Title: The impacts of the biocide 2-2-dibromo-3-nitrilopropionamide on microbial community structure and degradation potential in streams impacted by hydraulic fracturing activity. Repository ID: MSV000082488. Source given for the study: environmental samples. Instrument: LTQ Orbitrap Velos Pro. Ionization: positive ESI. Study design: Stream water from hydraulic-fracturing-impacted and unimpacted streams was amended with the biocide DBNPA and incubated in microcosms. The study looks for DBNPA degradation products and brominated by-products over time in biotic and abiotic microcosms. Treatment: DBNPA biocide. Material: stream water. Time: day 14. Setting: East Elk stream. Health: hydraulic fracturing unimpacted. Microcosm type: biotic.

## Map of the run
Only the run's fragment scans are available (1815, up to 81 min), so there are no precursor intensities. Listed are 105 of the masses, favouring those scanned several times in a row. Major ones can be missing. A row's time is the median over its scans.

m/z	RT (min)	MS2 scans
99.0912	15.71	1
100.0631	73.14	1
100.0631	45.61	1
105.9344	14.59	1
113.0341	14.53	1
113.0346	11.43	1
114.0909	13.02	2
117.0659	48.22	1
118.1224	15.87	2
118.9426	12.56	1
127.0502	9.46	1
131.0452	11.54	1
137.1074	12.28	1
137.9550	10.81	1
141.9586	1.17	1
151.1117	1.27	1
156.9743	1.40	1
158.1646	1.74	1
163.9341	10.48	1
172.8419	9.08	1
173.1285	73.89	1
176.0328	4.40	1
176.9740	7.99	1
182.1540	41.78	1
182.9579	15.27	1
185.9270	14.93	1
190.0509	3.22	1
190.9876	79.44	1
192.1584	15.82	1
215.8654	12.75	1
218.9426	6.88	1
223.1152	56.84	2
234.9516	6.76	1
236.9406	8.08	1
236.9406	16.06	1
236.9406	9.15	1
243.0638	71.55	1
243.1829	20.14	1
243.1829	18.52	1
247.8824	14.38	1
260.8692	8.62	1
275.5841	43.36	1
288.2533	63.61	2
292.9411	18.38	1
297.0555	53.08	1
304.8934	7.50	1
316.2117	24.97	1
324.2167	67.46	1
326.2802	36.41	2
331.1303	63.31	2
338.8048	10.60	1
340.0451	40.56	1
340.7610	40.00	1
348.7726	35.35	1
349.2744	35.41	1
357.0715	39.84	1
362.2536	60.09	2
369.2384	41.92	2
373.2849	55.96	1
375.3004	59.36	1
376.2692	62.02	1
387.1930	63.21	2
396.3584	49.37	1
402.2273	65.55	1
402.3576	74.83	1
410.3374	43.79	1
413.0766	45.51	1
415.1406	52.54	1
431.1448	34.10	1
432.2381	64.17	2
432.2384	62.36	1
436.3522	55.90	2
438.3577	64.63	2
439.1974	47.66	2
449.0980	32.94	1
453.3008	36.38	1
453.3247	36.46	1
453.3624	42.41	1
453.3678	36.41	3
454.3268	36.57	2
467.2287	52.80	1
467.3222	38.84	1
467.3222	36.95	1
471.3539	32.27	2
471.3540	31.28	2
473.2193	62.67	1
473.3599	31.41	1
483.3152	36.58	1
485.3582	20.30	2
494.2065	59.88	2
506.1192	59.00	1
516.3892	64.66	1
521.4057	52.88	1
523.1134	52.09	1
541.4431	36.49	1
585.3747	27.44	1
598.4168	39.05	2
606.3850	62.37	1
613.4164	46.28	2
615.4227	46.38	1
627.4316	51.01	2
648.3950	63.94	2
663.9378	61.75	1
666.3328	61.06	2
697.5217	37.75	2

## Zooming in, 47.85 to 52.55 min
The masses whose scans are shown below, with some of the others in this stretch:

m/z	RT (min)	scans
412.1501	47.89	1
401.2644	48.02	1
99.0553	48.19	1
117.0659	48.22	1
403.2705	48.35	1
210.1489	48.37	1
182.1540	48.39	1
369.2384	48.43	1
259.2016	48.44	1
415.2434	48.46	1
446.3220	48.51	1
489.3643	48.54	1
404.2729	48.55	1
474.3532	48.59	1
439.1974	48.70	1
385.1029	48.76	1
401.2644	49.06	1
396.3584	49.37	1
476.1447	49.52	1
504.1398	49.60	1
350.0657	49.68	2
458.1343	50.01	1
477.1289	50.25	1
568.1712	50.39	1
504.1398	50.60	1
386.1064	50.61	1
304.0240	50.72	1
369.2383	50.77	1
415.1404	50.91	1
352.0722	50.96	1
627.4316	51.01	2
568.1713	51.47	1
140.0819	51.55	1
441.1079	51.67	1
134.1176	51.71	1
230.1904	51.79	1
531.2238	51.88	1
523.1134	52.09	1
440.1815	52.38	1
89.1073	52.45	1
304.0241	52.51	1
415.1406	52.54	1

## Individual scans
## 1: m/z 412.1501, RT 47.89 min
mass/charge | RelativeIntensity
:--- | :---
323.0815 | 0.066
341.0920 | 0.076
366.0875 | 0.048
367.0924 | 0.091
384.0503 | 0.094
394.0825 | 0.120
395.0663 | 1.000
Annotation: Ion formula C21H22N3O6+; adduct and structure open. Much of the strong signal is not assigned to this ion.

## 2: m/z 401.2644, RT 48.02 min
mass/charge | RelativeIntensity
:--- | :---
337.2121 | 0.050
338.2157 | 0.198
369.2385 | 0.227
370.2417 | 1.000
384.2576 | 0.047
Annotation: Tentative composition C20H37N2O6+. Much of the strong signal is not assigned to this ion.

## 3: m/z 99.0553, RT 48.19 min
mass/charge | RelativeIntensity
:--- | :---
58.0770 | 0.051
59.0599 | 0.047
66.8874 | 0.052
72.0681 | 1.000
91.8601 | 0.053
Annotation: Tentative composition C4H7N2O+. Much of the strong signal is not assigned to this ion.

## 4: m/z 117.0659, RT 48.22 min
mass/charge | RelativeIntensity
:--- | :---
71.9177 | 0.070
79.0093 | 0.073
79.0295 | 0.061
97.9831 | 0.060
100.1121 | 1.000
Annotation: Likely formula C4H8N2O2 ([M+H]+, ion C4H9N2O2+). Much of the strong signal is not assigned to this ion.

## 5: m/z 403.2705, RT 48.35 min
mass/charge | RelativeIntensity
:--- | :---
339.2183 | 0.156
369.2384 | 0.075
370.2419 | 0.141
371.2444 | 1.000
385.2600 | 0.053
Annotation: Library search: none. Candidate ion formulas, none certain: C22H35N4O3+ 0.21. Losses from the precursor: CH4O to 371.2444.

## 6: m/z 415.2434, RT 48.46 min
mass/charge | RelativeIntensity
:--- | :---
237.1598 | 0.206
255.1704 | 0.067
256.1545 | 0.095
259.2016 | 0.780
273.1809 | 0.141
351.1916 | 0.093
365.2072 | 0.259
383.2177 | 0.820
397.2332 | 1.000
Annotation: Likely formula C20H34N2O7 ([M+H]+, ion C20H35N2O7+).
Peaks:
- 397.2332 = C20H33N2O6+ (H2O lost)
- 383.2177 = C19H31N2O6+ (CH4O lost)
- 365.2072 = C19H29N2O5+
- 351.1916 = C18H27N2O5+
- 273.1809 = C13H25N2O4+
- 259.2016 = C13H27N2O3+
- 256.1545 = C13H22NO4+
- 255.1704 = C13H23N2O3+
- 237.1598 = C13H21N2O2+

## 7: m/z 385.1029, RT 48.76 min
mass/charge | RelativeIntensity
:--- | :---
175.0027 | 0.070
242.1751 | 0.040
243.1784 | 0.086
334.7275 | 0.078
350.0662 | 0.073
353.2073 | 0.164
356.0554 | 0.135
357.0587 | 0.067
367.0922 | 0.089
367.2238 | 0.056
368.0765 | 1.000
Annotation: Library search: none. Candidate ion formulas, none certain: C14H22N2NaO7S+ 0.96. The first would be C14H22N2O7S as [M+Na]+. Assuming C14H22N2NaO7S+: fragments: 368.0765 C14H19NNaO7S+, 367.0922 C14H20N2NaO6S+. Losses from the precursor: NH3 to 368.0765.

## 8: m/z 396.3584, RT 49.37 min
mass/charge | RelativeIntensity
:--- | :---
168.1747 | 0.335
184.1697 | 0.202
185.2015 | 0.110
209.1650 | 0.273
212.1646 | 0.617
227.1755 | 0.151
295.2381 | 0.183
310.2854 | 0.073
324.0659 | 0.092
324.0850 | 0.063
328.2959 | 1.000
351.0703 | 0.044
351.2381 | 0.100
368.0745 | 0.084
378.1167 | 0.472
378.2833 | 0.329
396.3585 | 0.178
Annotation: Tentative composition C23H46N3O2+.
Peaks:
- 396.3585 = C23H46N3O2+ (precursor)
- 328.2959 = C18H38N3O2+ (C5H8 lost)
- 310.2854 = C18H36N3O+ (C5H10O lost)
- 295.2381 = C17H31N2O2+
- 227.1755 = C12H23N2O2+
- 212.1646 = C12H22NO2+
- 209.1650 = C12H21N2O+
- 185.2015 = C11H25N2+
- 184.1697 = C11H22NO+
- 168.1747 = C11H22N+

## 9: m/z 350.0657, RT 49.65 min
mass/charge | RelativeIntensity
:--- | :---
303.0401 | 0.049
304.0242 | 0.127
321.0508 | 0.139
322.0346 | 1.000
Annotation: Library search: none. No confident formula. Losses from the precursor: C2H4 to 322.0346, C2H6O to 304.0242.

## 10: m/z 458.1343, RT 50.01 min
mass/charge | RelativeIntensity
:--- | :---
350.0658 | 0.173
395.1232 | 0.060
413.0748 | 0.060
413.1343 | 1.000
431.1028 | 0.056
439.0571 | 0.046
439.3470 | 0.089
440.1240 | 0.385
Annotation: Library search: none. Candidate ion formulas, none certain: C25H20N3O6+ 0.81. The first would be C25H19N3O6 as [M+H]+. Assuming C25H20N3O6+: assigned ions: 440.1240 C25H18N3O5+, 413.0748 C23H13N2O6+, 350.0658 C19H12NO6+. Losses from the precursor: H2O to 440.1240.

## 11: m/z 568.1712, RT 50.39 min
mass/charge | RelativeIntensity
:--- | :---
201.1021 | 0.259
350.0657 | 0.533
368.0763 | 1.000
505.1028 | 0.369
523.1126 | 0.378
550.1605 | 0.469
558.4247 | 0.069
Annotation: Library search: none. Candidate ion formulas, none certain: C31H26N3O8+ 0.29. Losses from the precursor: H2O to 550.1605, C2H7N to 523.1126.

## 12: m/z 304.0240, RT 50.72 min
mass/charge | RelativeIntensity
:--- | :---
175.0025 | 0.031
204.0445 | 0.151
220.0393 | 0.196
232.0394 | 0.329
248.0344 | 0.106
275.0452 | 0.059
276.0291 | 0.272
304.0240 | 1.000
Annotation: Likely metal adduct ion.

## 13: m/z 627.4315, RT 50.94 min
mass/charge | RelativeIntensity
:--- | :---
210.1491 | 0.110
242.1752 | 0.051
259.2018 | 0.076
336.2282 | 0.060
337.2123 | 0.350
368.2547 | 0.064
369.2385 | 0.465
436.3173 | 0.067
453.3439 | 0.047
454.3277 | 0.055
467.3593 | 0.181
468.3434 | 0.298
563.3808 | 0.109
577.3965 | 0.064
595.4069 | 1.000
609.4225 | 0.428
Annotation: Likely formula C32H58N4O8 ([M+H]+, ion C32H59N4O8+).
Peaks:
- 609.4225 = C32H57N4O7+ (H2O lost)
- 595.4069 = C31H55N4O7+ (CH4O lost)
- 577.3965 = C31H53N4O6+
- 563.3808 = C30H51N4O6+
- 468.3434 = C25H46N3O5+
- 454.3277 = C24H44N3O5+
- 436.3173 = C24H42N3O4+
- 369.2385 = C19H33N2O5+
- 368.2547 = C19H34N3O4+
- 337.2123 = C18H29N2O4+
- 336.2282 = C18H30N3O3+
- 259.2018 = C13H27N2O3+
- 242.1752 = C13H24NO3+
- 210.1491 = C12H20NO2+
Chance of each structure for C32H58N4O8 [M+H]+:
- COC(=O)CCCCC(=O)NCCCCCCNC(=O)CCCCC(=O)NCCCCCCNC(=O)CCCCC(=O)OC (in silico), p=0.15
- none of these, p=0.85

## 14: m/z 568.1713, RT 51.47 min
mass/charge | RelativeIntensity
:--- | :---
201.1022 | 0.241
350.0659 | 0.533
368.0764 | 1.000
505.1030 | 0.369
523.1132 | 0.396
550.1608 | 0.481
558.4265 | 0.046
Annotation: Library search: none. Candidate ion formulas, none certain: C31H26N3O8+ 0.28. Losses from the precursor: H2O to 550.1608, C2H7N to 523.1132.

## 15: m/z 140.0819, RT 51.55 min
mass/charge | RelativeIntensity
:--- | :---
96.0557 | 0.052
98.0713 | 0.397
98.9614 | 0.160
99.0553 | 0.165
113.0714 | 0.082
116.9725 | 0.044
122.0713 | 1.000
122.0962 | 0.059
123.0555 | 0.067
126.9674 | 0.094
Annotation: Likely formula C6H9N3O ([M+H]+, ion C6H10N3O+).
Peaks:
- 123.0555 = C6H7N2O+ (NH3 lost)
- 122.0713 = C6H8N3+ (H2O lost)
- 113.0714 = C5H9N2O+ (HCN lost)
- 99.0553 = C4H7N2O+ (C2H3N lost)
- 98.0713 = C4H8N3+ (C2H2O lost)
- 96.0557 = C4H6N3+ (C2H4O lost)

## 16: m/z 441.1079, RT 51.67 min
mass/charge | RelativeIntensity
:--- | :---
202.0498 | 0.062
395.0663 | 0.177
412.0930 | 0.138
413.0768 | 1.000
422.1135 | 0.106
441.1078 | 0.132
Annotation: Tentative composition C25H17N2O6+.
Peaks:
- 441.1078 = C25H17N2O6+ (precursor)
- 413.0768 = C23H13N2O6+ (C2H4 lost)
- 202.0498 = C11H8NO3+
Chance of each structure for C25H16N2O6 [M+H]+:
- CCOC(=O)c1ccc(N2C(=O)c3ccc(-c4nc5ccccc5c(=O)o4)cc3C2=O)cc1, p=0.09
- CCOC(=O)c1cccc(N2C(=O)c3ccc(-c4nc5ccccc5c(=O)o4)cc3C2=O)c1 (in silico), p=0.04
- none of these, p=0.87

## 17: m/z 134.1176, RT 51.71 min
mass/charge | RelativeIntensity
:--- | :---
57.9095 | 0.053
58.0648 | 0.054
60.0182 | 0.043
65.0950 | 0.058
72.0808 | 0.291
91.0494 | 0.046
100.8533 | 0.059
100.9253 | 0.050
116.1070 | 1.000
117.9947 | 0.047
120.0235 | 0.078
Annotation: Tentative composition C6H16NO2+. The call may need more than this one scan.
Peaks:
- 116.1070 = C6H14NO+ (H2O lost)
- 72.0808 = C4H10N+ (C2H6O2 lost)
- 58.0648 = C3H8N+ (C3H8O2 lost)

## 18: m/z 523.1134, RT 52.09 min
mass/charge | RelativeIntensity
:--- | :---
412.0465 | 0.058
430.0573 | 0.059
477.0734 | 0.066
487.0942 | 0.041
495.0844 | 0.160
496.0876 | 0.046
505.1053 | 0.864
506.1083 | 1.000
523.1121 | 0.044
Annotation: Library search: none. Candidate ion formulas, none certain: C29H19N2O8+ 0.68; C21H23N4O10S+ 0.09. The first would be C29H18N2O8 as [M+H]+. Assuming C29H19N2O8+: peaks explained: 505.1053 C29H17N2O7+, 495.0844 C27H15N2O8+, 487.0942 C29H15N2O6+, 430.0573 C23H12NO8+. Losses from the precursor: H2O to 505.1053, C2H4 to 495.0844.

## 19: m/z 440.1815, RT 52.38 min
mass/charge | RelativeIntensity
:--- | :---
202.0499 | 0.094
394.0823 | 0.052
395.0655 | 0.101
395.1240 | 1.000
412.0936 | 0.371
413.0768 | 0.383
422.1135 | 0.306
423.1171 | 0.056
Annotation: Likely formula C23H25N3O6 ([M+H]+, ion C23H26N3O6+).

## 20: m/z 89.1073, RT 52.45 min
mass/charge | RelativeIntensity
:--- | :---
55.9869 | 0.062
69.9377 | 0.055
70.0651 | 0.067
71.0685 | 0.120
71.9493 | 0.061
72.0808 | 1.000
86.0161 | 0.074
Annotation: Likely formula C4H12N2 ([M+H]+, ion C4H13N2+). Likely class: Organonitrogen compounds.
Peaks:
- 72.0808 = C4H10N+ (NH3 lost)
Chance of each structure for C4H12N2 [M+H]+:
- 1,1-Dimethylethylenediamine, CN(C)CCN, p=0.07
- Putrescine, NCCCCN, p=0.04
- none of these, p=0.89

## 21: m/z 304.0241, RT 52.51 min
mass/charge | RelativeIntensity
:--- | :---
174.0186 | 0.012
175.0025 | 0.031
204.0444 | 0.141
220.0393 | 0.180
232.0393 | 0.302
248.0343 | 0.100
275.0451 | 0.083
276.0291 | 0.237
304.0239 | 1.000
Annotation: Likely metal adduct ion.

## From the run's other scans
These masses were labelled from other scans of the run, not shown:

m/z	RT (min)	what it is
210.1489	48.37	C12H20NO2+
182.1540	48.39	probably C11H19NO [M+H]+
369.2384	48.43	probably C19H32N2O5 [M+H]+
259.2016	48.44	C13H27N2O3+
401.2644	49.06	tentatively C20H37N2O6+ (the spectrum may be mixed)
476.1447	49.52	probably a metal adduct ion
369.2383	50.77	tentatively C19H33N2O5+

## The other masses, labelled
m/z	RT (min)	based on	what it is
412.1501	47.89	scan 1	probably C21H22N3O6+ (the spectrum may be mixed)
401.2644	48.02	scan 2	tentatively C20H37N2O6+ (the spectrum may be mixed)
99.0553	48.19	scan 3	tentatively C4H7N2O+ (the spectrum may be mixed)
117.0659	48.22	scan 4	probably C4H8N2O2 [M+H]+ (the spectrum may be mixed)
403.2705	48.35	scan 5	unassigned
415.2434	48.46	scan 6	probably C20H34N2O7 [M+H]+
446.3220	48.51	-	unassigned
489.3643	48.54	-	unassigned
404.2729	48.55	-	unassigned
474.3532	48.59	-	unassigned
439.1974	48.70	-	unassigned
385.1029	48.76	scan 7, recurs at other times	unassigned (perhaps background, or a peak's tail)
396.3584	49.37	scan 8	tentatively C23H46N3O2+
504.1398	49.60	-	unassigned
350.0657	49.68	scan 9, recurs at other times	unassigned (perhaps background, or a peak's tail)
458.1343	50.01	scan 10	unassigned
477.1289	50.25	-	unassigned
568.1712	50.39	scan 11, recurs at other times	unassigned (perhaps background, or a peak's tail)
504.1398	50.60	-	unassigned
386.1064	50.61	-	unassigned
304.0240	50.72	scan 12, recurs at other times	probably a metal adduct ion (perhaps background, or a peak's tail)
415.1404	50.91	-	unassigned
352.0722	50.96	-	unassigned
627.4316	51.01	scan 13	probably C32H58N4O8 [M+H]+
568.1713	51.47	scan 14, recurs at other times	unassigned (perhaps background, or a peak's tail)
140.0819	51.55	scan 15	probably C6H9N3O [M+H]+
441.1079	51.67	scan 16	tentatively C25H17N2O6+
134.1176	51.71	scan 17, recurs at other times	tentatively C6H16NO2+ (perhaps background, or a peak's tail)
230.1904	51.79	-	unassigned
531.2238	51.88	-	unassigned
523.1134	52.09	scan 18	unassigned
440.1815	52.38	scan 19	probably C23H25N3O6 [M+H]+
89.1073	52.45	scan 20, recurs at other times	probably C4H12N2 [M+H]+ (perhaps background, or a peak's tail)
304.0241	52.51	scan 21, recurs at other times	probably a metal adduct ion (perhaps background, or a peak's tail)
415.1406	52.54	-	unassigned